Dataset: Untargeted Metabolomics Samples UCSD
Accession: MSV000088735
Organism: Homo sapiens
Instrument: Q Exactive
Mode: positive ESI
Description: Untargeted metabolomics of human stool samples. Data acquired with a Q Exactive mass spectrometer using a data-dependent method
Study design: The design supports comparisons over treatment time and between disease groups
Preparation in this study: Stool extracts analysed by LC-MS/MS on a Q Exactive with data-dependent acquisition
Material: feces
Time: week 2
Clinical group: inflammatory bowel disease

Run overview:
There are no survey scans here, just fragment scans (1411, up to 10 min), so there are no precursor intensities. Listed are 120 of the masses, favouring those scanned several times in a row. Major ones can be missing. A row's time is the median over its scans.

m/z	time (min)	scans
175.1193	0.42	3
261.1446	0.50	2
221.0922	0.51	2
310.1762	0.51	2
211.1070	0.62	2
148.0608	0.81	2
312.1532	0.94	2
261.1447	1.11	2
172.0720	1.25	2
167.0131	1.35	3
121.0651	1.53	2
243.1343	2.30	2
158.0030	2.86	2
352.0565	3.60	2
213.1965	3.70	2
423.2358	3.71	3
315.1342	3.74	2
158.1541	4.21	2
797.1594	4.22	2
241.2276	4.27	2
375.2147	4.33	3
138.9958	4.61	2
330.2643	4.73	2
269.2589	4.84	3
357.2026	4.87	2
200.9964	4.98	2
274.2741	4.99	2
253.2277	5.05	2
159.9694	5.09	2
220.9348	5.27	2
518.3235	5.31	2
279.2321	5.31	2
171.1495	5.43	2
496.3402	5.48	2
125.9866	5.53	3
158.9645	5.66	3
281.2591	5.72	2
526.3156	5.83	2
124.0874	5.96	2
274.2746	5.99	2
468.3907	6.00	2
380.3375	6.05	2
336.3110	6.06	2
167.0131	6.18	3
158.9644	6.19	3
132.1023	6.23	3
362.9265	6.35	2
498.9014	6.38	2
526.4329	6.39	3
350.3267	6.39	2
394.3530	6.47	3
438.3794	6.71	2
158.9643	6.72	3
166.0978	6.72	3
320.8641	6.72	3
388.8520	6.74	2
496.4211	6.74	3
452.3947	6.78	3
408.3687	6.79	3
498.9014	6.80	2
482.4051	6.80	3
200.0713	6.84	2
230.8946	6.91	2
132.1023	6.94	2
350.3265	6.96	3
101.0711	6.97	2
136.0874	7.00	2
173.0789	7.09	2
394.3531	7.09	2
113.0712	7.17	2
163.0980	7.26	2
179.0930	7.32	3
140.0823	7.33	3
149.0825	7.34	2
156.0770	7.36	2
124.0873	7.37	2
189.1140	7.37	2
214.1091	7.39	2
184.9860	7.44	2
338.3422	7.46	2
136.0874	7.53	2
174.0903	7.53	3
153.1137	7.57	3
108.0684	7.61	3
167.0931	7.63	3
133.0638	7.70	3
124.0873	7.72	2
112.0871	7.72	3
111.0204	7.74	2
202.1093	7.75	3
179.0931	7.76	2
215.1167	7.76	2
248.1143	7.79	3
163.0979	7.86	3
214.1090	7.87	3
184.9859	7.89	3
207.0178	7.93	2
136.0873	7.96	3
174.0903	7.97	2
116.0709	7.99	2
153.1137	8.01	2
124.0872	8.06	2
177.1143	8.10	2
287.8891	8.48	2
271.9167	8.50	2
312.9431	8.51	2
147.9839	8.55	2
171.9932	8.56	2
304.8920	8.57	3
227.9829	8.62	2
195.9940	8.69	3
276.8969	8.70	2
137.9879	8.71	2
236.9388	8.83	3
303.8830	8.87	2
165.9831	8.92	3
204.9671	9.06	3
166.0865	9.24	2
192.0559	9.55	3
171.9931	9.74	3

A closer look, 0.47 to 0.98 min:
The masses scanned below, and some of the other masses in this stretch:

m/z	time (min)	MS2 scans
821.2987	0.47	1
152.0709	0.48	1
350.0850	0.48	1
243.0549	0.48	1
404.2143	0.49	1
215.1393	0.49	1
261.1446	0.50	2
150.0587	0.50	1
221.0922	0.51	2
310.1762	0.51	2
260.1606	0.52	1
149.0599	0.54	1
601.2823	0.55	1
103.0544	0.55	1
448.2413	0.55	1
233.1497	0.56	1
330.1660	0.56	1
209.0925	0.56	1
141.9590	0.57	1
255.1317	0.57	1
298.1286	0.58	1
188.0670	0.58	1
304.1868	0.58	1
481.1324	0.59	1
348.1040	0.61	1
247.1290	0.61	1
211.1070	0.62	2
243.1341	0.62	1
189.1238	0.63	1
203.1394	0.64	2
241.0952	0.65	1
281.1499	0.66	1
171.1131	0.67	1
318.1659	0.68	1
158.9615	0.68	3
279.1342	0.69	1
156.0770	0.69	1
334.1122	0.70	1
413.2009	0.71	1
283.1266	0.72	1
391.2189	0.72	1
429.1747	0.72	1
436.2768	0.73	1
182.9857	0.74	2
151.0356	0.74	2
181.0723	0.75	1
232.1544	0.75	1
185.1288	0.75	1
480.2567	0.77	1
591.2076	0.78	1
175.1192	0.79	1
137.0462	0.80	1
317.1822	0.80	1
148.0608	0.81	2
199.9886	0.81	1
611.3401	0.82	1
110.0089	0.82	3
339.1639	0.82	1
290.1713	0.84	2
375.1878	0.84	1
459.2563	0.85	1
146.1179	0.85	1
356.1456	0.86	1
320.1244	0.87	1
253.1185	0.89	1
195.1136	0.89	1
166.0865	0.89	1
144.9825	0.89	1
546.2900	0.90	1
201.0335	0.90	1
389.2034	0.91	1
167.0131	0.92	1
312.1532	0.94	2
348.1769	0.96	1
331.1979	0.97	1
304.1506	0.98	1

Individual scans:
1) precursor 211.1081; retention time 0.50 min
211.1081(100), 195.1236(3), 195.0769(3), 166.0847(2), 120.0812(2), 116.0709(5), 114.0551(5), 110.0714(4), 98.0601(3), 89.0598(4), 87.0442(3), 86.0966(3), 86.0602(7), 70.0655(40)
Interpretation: [M+H]+ of C10H14N2O3; a weak lead is Cyclic-Pro-hyp, O=C1C2CC(O)CN2C(=O)C2CCCN12 or something close to it. Confidence 0.51.
Peak formulas, by exact mass:
211.1081 precursor
195.0769 C9H11N2O3+ (loss of CH4)
120.0812 C8H10N+ (loss of C2H5NO3)
116.0709 C5H10NO2+ (loss of C5H5NO)
114.0551 C5H8NO2+ (loss of C5H7NO)
98.0601 C5H8NO+
89.0598 C4H9O2+
87.0442 C4H7O2+
86.0966 C5H12N+
86.0602 C4H8NO+
70.0655 C4H8N+

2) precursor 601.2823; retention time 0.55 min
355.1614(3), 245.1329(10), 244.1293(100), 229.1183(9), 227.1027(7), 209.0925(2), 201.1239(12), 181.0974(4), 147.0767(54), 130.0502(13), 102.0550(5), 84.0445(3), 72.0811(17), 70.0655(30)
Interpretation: Fragments with one fitting formula: 147.0767 C5H11N2O3+, 130.0502 C5H8NO3+, 102.0550 C4H8NO2+, 72.0811 C4H10N+, 70.0655 C4H8N+.

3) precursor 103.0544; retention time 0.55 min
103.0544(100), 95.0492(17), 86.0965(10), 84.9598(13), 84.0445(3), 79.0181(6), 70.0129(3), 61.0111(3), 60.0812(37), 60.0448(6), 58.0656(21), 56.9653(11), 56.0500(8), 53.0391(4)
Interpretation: Unassigned.

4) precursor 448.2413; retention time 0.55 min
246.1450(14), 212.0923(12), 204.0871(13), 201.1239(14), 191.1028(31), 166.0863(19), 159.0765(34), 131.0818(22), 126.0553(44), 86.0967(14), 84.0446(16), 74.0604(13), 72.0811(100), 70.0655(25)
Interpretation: C18H34N5O8+; most likely C18H33N5O8 as [M+H]+. No structure assigned. A better scan would help confirm this. Confidence 0.81.
Peak formulas, by exact mass:
246.1450 C10H20N3O4+
212.0923 C10H14NO4+
204.0871 C8H14NO5+
201.1239 C9H17N2O3+
191.1028 C7H15N2O4+
166.0863 C9H12NO2+
159.0765 C6H11N2O3+
131.0818 C5H11N2O2+
126.0553 C6H8NO2+
86.0967 C5H12N+
84.0446 C4H6NO+
74.0604 C3H8NO+
72.0811 C4H10N+
70.0655 C4H8N+

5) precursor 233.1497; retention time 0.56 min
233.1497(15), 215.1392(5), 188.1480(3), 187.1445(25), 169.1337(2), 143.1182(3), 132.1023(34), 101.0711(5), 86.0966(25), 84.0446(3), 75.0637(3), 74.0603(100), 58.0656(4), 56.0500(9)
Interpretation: C10H21N2O4+; most likely C10H20N2O4 as [M+H]+. No structure assigned. Confidence 0.99. Likely class: Carboxylic acids and derivatives.
Peak formulas, by exact mass:
233.1497 precursor
215.1392 C10H19N2O3+ (loss of H2O)
187.1445 C9H19N2O2+ (loss of CH2O2)
132.1023 C6H14NO2+
101.0711 C4H9N2O+
86.0966 C5H12N+
74.0603 C3H8NO+
56.0500 C3H6N+

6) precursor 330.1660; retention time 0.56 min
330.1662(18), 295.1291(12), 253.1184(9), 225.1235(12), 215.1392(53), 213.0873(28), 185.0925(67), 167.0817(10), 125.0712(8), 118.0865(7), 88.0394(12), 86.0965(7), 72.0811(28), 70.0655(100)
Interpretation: [M+H]+ of C14H23N3O6; a weak lead is Asp-Pro-Val, CC(C)C(NC(=O)C1CCCN1C(=O)C(N)CC(=O)O)C(=O)O or something close to it. Confidence 0.67. Likely class: Carboxylic acids and derivatives.
Peak formulas, by exact mass:
330.1662 precursor
295.1291 C14H19N2O5+ (loss of H2O + NH3)
253.1184 C12H17N2O4+ (loss of C2H7NO2)
225.1235 C11H17N2O3+
215.1392 C10H19N2O3+
213.0873 C9H13N2O4+
185.0925 C8H13N2O3+
167.0817 C8H11N2O2+
125.0712 C6H9N2O+
118.0865 C5H12NO2+
88.0394 C3H6NO2+
86.0965 C5H12N+
72.0811 C4H10N+
70.0655 C4H8N+

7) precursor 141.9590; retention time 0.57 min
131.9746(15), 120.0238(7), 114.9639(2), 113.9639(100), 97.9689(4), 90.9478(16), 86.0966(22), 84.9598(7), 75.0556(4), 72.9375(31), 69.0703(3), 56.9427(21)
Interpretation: Likely inorganic or metal-containing ion. Confidence 0.80.

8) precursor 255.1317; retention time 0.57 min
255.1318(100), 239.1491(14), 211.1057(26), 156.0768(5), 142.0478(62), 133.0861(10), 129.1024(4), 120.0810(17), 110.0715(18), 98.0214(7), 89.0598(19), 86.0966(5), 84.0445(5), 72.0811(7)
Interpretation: Appears at about the same time as scan 5, and together they fit one molecule, C10H20N2O4, as [M+H]+ there and [M+Na]+ here. [M+Na]+ of C10H20N2O4; a weak lead is Thr-Ile, CCC(C)C(NC(=O)C(N)C(C)O)C(=O)O or something close to it. Confidence 0.51.
Peak formulas, by exact mass:
255.1318 precursor
211.1057 C8H16N2NaO3+ (loss of C2H4O)
142.0478 C4H9NNaO3+
133.0861 C6H13O3+
129.1024 C6H13N2O+
120.0810 C8H10N+
98.0214 C2H5NNaO2+
89.0598 C4H9O2+
86.0966 C5H12N+
84.0445 C4H6NO+
72.0811 C4H10N+

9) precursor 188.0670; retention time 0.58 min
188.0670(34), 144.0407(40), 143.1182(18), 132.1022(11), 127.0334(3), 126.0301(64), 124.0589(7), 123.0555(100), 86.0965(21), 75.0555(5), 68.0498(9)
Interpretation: Composition C6H10N3O4+; not identified further.

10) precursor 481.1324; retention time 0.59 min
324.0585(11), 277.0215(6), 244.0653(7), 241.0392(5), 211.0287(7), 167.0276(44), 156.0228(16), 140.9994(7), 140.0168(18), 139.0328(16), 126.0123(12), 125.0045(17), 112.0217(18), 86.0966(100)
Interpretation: Composition C19H25N6O5S2+; not identified further. Confidence 1.00.
Peak formulas, by exact mass:
324.0585 C12H14N5O2S2+
277.0215 C11H9N4OS2+
244.0653 C11H10N5S+
167.0276 C7H7N2OS+
156.0228 C5H6N3OS+
140.0168 C6H6NOS+
139.0328 C6H7N2S+
126.0123 C4H4N3S+
125.0045 C4H3N3S+•
112.0217 C5H6NS+
86.0966 C5H12N+

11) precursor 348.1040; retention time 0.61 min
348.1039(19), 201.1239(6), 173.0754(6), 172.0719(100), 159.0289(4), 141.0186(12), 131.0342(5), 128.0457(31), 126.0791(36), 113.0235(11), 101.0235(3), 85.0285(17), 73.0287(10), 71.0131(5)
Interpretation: [M+H]+ of C12H17N3O9; probably Cc1ncc([N+](=O)[O-])n1CCOC1OC(C(=O)O)C(O)C(O)C1O or a near isomer. Confidence 0.78. Likely class: Organooxygen compounds.
Peak formulas, by exact mass:
348.1039 precursor
201.1239 C9H17N2O3+
172.0719 C6H10N3O3+
159.0289 C6H7O5+
141.0186 C6H5O4+
131.0342 C5H7O4+
128.0457 C4H6N3O2+
113.0235 C5H5O3+
85.0285 C4H5O2+
73.0287 C3H5O2+
71.0131 C3H3O2+

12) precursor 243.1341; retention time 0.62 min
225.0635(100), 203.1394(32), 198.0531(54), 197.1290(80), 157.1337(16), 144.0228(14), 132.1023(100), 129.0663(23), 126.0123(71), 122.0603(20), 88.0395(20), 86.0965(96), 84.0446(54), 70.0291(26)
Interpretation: C11H19N2O4+; most likely C11H18N2O4 as [M+H]+. No structure assigned. Confidence 0.77.
Structure candidates for C11H18N2O4 [M+H]+, most likely first:
PyroglutamylIsoleucine, CCC(C)C(NC(=O)C1CCC(=O)N1)C(=O)O (7%)
Pyroglutamylleucine, CC(C)CC(NC(=O)C1CCC(=O)N1)C(=O)O (6%)
not listed (87%)
Peak formulas, by exact mass:
197.1290 C10H17N2O2+ (loss of CH2O2)
157.1337 C8H17N2O+ (loss of C3H2O3)
132.1023 C6H14NO2+
129.0663 C5H9N2O2+
122.0603 C7H8NO+
88.0395 C3H6NO2+
86.0965 C5H12N+
84.0446 C4H6NO+
70.0291 C3H4NO+

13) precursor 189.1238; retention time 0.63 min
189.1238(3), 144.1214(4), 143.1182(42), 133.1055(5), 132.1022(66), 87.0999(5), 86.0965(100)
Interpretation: C8H17N2O3+; most likely C8H16N2O3 as [M+H]+. No structure assigned. Confidence 0.97.
Structure candidates for C8H16N2O3 [M+H]+, most likely first:
Gly-Ile, CCC(C)C(NC(=O)CN)C(=O)O (15%)
Gly-Leu, CC(C)CC(NC(=O)CN)C(=O)O (12%)
not listed (73%)
Peak formulas, by exact mass:
189.1238 precursor
143.1182 C7H15N2O+ (loss of CH2O2)
132.1022 C6H14NO2+ (loss of C2H3NO)
86.0965 C5H12N+

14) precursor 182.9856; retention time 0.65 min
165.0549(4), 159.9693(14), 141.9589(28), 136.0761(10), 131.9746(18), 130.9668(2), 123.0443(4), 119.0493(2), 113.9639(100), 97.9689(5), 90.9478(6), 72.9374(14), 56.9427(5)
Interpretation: Likely inorganic or metal-containing ion. Confidence 0.80.

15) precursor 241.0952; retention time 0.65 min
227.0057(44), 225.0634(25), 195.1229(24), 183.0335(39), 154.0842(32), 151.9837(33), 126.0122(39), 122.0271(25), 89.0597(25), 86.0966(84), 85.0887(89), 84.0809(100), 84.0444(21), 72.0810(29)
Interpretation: C9H18KN2O3+; most likely C9H18N2O3 as [M+K]+. No structure assigned. This ion alone may not settle the call. Confidence 0.84.
Peak formulas, by exact mass:
225.0634 C8H14KN2O3+ (loss of CH4)
89.0597 C4H9O2+
86.0966 C5H12N+
84.0809 C5H10N+
84.0444 C4H6NO+
72.0810 C4H10N+

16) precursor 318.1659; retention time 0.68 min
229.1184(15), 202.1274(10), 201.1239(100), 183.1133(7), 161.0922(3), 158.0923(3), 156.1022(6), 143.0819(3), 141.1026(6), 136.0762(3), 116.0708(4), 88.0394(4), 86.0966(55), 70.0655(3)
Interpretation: C13H24N3O6+; most likely C13H23N3O6 as [M+H]+. No structure assigned. Confidence 0.97.
Structure candidates for C13H23N3O6 [M+H]+, most likely first:
Asp-Leu-Ala, CC(C)CC(NC(=O)C(N)CC(=O)O)C(=O)NC(C)C(=O)O (12%)
Asp-Ile-Ala, CCC(C)C(NC(=O)C(N)CC(=O)O)C(=O)NC(C)C(=O)O (7%)
not listed (81%)
Peak formulas, by exact mass:
229.1184 C10H17N2O4+ (loss of C3H7NO2)
201.1239 C9H17N2O3+
183.1133 C9H15N2O2+
156.1022 C8H14NO2+
141.1026 C7H13N2O+
116.0708 C5H10NO2+
86.0966 C5H12N+

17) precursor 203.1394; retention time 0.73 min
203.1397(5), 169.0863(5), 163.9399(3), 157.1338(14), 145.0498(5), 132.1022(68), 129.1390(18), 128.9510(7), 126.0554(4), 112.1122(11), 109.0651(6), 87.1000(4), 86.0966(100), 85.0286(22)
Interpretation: Comes out with scan 15, and the two masses fit one molecule, C9H18N2O3, as [M+K]+ there and [M+H]+ here. [M+H]+ of C9H18N2O3. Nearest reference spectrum Ala-Leu, CC(C)CC(N=C(O)C(C)N)C(=O)O; the fit is partial, so an isomer is as likely.
Peak formulas, by exact mass:
203.1397 precursor
157.1338 C8H17N2O+ (loss of CH2O2)
132.1022 C6H14NO2+ (loss of C3H5NO)
129.1390 C7H17N2+ (loss of C2H2O3)
112.1122 C7H14N+ (loss of C2H5NO3)
86.0966 C5H12N+

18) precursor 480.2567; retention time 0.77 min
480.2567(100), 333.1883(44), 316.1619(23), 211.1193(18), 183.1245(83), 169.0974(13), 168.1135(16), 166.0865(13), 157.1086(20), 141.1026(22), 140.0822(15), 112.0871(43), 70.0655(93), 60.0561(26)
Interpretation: C21H34N7O6+; most likely C21H33N7O6 as [M+H]+. No structure assigned. Confidence 0.95.
Structure candidates for C21H33N7O6 [M+H]+, most likely first:
CC(NC(=O)C(N)CCCNC(=N)N)C(=O)NC(CO)C(=O)NC(Cc1ccccc1)C(=O)O (in silico) (22%)
not listed (78%)
Peak formulas, by exact mass:
480.2567 precursor
333.1883 C12H25N6O5+
316.1619 C12H22N5O5+
211.1193 C9H15N4O2+
183.1245 C8H15N4O+
169.0974 C8H13N2O2+
168.1135 C8H14N3O+
166.0865 C9H12NO2+
157.1086 C6H13N4O+
141.1026 C7H13N2O+
140.0822 C6H10N3O+
112.0871 C5H10N3+
70.0655 C4H8N+

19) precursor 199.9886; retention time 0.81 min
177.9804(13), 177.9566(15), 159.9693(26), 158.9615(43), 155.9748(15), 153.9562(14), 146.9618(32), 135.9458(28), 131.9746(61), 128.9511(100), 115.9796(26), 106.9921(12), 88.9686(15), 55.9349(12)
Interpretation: Likely inorganic or metal-containing ion. Confidence 0.80.

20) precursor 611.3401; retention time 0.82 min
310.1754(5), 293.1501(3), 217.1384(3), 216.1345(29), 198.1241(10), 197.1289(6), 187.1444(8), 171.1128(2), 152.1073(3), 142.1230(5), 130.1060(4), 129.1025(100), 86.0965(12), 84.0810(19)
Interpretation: [M+H]+ of C28H46N6O9; a weak lead is CC(C)CC(N)C(=O)NC(CCCCN)C(=O)NC(C(=O)NC(Cc1ccc(O)cc1)C(=O)NC(CO)C(=O)O)C(C)O or something close to it. Confidence 0.52.
Peak formulas, by exact mass:
216.1345 C9H18N3O3+
198.1241 C9H16N3O2+
197.1289 C10H17N2O2+
187.1444 C9H19N2O2+
142.1230 C8H16NO+
129.1025 C6H13N2O+
86.0965 C5H12N+
84.0810 C5H10N+

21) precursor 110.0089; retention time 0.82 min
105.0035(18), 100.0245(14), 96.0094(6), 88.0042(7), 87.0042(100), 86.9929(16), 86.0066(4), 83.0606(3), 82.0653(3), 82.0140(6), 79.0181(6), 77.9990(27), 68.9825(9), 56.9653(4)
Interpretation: Likely magnesium adduct ion: MgC3H4NO2+. Confidence 0.94.

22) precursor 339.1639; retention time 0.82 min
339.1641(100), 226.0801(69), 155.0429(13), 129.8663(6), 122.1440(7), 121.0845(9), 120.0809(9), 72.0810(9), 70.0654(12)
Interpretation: C13H24N4NaO5+; most likely C13H24N4O5 as [M+Na]+. No structure assigned. This ion alone may not settle the call. Confidence 0.91.
Peak formulas, by exact mass:
339.1641 precursor
226.0801 C7H13N3NaO4+
155.0429 C4H8N2NaO3+
120.0809 C8H10N+
72.0810 C4H10N+
70.0654 C4H8N+

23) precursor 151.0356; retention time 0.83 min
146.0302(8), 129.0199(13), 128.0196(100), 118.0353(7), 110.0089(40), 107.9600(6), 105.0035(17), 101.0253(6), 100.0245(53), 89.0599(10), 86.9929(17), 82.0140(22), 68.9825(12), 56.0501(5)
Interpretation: Likely magnesium adduct ion: MgC5H7N2O2+. Confidence 0.79.

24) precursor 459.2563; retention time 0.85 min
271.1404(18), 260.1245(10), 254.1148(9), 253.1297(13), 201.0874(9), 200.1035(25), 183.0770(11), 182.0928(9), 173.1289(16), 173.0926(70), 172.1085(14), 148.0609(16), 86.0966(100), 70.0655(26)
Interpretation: Fragments with one fitting formula: 173.1289 C8H17N2O2+, 173.0926 C7H13N2O3+, 172.1085 C7H14N3O2+, 148.0609 C5H10NO4+, 86.0966 C5H12N+, 70.0655 C4H8N+. Candidate ion formulas, none certain: C19H35N6O7+ 0.20.

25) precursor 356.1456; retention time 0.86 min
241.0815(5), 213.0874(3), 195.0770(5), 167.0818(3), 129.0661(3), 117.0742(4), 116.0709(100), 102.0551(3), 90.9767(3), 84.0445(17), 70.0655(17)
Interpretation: C15H22N3O7+; most likely C15H21N3O7 as [M+H]+. No structure assigned. Confidence 0.73.
Structure candidates, most likely first:
Glu-Glu-Pro, NC(CCC(=O)O)C(=O)NC(CCC(=O)O)C(=O)N1CCCC1C(=O)O as [M+H-H2O]+ (18%)
O=C(O)CCC(NC(=O)C1CCC(=O)N1)C(=O)N1CCCC1C(=O)O as [M+H]+ (in silico) (13%)
not listed (69%)
Peak formulas, by exact mass:
241.0815 C10H13N2O5+
195.0770 C9H11N2O3+
116.0709 C5H10NO2+
84.0445 C4H6NO+
70.0655 C4H8N+

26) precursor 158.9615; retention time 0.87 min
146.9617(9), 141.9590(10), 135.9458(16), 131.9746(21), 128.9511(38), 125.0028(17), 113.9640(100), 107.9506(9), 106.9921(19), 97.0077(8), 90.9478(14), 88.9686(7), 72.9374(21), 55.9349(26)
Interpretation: Likely salt cluster ion. Confidence 0.80.

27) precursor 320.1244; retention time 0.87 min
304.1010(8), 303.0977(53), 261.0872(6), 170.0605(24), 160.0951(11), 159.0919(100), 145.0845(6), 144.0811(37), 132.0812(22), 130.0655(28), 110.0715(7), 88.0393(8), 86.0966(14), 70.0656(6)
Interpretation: [M+H]+ of C15H17N3O5; probably Tryptophyl-Aspartate, NC(Cc1c[nH]c2ccccc12)C(=O)NC(CC(=O)O)C(=O)O or a near isomer. Confidence 0.70.
Peak formulas, by exact mass:
303.0977 C15H15N2O5+ (loss of NH3)
261.0872 C13H13N2O4+ (loss of C2H5NO)
170.0605 C11H8NO+
159.0919 C10H11N2+
144.0811 C10H10N+
132.0812 C9H10N+
130.0655 C9H8N+
110.0715 C5H8N3+
88.0393 C3H6NO2+
86.0966 C5H12N+
70.0656 C4H8N+

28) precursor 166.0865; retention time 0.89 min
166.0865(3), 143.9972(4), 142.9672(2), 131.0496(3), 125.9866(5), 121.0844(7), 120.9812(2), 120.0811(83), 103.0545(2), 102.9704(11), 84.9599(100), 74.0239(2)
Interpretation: Composition C9H12NO2+; not identified further. May be an in-source fragment. Some main peaks are unassigned, so the spectrum may be mixed.

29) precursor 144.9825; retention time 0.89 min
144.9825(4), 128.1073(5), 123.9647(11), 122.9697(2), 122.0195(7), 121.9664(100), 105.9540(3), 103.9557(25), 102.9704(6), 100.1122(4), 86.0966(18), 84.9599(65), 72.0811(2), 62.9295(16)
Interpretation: Likely inorganic or metal-containing ion. Confidence 0.80.

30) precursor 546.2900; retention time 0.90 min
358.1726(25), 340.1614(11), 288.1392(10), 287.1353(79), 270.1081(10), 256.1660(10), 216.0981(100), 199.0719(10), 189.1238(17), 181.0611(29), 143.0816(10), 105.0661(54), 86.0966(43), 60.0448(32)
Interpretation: Fragments with one fitting formula: 143.0816 C6H11N2O2+, 105.0661 C3H9N2O2+, 86.0966 C5H12N+, 60.0448 C2H6NO+.

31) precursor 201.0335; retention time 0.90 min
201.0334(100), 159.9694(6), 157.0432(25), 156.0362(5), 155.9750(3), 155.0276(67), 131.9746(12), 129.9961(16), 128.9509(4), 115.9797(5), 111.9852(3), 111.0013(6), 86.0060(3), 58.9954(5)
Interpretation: Likely inorganic or metal-containing ion. A better scan would help confirm this. Confidence 0.78.

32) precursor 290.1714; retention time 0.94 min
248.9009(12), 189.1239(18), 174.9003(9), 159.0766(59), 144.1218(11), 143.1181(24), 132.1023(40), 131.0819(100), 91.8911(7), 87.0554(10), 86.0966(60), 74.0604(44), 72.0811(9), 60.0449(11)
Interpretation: C12H24N3O5+; most likely C12H23N3O5 as [M+H]+. No structure assigned. Confidence 0.95.
Structure candidates for C12H23N3O5 [M+H]+, most likely first:
Thr-Gly-Leu, CC(C)CC(NC(=O)CNC(=O)C(N)C(C)O)C(=O)O (29%)
Thr-Gly-Ile, CCC(C)C(NC(=O)CNC(=O)C(N)C(C)O)C(=O)O (13%)
not listed (58%)
Peak formulas, by exact mass:
189.1239 C8H17N2O3+
159.0766 C6H11N2O3+
143.1181 C7H15N2O+
132.1023 C6H14NO2+
131.0819 C5H11N2O2+
87.0554 C3H7N2O+
86.0966 C5H12N+
74.0604 C3H8NO+
72.0811 C4H10N+
60.0449 C2H6NO+

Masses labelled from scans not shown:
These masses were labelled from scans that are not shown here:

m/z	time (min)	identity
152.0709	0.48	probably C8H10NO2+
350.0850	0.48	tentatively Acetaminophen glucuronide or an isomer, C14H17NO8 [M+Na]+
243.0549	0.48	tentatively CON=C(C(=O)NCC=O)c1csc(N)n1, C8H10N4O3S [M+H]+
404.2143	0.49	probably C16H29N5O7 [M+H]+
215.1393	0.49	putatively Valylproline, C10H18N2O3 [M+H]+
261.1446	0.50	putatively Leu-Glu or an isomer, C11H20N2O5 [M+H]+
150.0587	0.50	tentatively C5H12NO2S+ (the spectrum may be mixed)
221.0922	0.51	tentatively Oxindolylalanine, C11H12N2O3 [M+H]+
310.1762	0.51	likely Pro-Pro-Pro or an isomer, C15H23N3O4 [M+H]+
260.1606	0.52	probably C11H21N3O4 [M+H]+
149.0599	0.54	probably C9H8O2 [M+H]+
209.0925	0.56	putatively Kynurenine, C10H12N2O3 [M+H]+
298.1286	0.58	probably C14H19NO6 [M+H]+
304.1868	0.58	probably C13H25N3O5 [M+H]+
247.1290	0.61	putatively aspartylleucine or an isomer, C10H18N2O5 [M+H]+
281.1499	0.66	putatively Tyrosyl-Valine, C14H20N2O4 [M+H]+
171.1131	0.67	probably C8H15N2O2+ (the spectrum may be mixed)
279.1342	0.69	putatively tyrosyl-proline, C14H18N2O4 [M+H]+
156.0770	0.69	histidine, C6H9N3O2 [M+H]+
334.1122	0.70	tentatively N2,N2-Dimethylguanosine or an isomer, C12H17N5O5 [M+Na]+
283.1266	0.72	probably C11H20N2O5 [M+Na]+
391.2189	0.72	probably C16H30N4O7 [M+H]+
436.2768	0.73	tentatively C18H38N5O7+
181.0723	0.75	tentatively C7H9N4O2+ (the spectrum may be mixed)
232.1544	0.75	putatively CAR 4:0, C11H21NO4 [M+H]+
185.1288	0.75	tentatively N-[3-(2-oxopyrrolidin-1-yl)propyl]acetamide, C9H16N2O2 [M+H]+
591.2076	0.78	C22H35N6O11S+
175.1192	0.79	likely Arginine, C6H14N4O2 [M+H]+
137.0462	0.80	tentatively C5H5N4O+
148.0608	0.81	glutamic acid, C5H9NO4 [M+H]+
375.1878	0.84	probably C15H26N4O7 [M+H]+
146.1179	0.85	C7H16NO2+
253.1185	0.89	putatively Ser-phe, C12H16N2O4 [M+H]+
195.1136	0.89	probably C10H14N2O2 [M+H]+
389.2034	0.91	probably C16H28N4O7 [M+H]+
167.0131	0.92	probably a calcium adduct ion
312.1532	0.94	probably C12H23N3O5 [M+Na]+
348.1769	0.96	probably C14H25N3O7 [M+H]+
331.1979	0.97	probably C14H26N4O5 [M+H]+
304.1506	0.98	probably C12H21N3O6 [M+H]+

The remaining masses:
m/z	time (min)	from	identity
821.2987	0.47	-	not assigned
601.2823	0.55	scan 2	not assigned
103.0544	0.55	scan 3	not assigned
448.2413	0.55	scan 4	probably C18H33N5O8 [M+H]+
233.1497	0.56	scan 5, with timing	probably [M+H]+ of the molecule that gives 255.1317 (tentatively Thr-Ile or an isomer)
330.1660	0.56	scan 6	tentatively Asp-Pro-Val or an isomer, C14H23N3O6 [M+H]+
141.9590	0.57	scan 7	probably an inorganic or metal-containing ion
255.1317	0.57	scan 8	tentatively Thr-Ile or an isomer, C10H20N2O4 [M+Na]+
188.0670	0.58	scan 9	probably C6H10N3O4+
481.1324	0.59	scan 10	C19H25N6O5S2+
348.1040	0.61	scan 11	likely Cc1ncc([N+](=O)[O-])n1CCOC1OC(C(=O)O)C(O)C(O)C1O or an isomer, C12H17N3O9 [M+H]+
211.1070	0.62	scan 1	tentatively Cyclic-Pro-hyp or an isomer, C10H14N2O3 [M+H]+
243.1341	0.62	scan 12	probably C11H18N2O4 [M+H]+
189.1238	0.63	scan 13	probably C8H16N2O3 [M+H]+
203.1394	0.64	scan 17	tentatively Ala-Leu or an isomer, C9H18N2O3 [M+H]+
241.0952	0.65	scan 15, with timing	probably [M+K]+ of the molecule that gives 203.1394 (tentatively Ala-Leu or an isomer)
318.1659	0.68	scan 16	probably C13H23N3O6 [M+H]+
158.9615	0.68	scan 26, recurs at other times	probably a salt cluster ion (perhaps background, or a peak's tail)
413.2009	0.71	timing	probably [M+Na]+ of the molecule that gives 391.2189 (C16H30N4O7)
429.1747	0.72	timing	probably [M+K]+ of the molecule that gives 391.2189 (C16H30N4O7)
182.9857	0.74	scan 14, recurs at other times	probably an inorganic or metal-containing ion (perhaps background, or a peak's tail)
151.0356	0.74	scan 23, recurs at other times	probably a magnesium adduct ion (perhaps background, or a peak's tail)
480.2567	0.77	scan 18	probably C21H33N7O6 [M+H]+
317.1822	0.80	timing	probably [M+H]+ of the molecule that gives 339.1639 (C13H24N4O5)
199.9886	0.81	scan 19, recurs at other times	probably an inorganic or metal-containing ion (perhaps background, or a peak's tail)
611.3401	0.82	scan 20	tentatively CC(C)CC(N)C(=O)NC(CCCCN)C(=O)NC(C(=O)NC(Cc1ccc(O)cc1)C(=O)NC(CO)C(=O)O)C(C)O or an isomer, C28H46N6O9 [M+H]+
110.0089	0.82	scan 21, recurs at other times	probably a magnesium adduct ion (perhaps background, or a peak's tail)
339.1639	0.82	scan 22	probably C13H24N4O5 [M+Na]+
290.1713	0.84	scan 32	probably C12H23N3O5 [M+H]+
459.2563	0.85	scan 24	not assigned
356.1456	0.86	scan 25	probably C15H21N3O7 [M+H]+
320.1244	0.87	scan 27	likely Tryptophyl-Aspartate or an isomer, C15H17N3O5 [M+H]+
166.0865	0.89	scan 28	probably C9H12NO2+ (the spectrum may be mixed)
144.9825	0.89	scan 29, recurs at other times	probably an inorganic or metal-containing ion (perhaps background, or a peak's tail)
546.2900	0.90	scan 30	not assigned
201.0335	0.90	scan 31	probably an inorganic or metal-containing ion

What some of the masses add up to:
- At 0.57 min, 2 masses probably come from one molecule, tentatively Thr-Ile or an isomer (C10H20N2O4): 255.1317 [M+Na]+ and 233.1497 [M+H]+.
- At 0.64 min, 2 masses probably come from one molecule, tentatively Ala-Leu or an isomer (C9H18N2O3): 203.1394 [M+H]+ and 241.0952 [M+K]+.
- At 0.72 min, 3 masses probably come from one molecule, C16H30N4O7: 391.2189 [M+H]+, 413.2009 [M+Na]+ and 429.1747 [M+K]+.
- At 0.82 min, 2 masses probably come from one molecule, C13H24N4O5: 339.1639 [M+Na]+ and 317.1822 [M+H]+.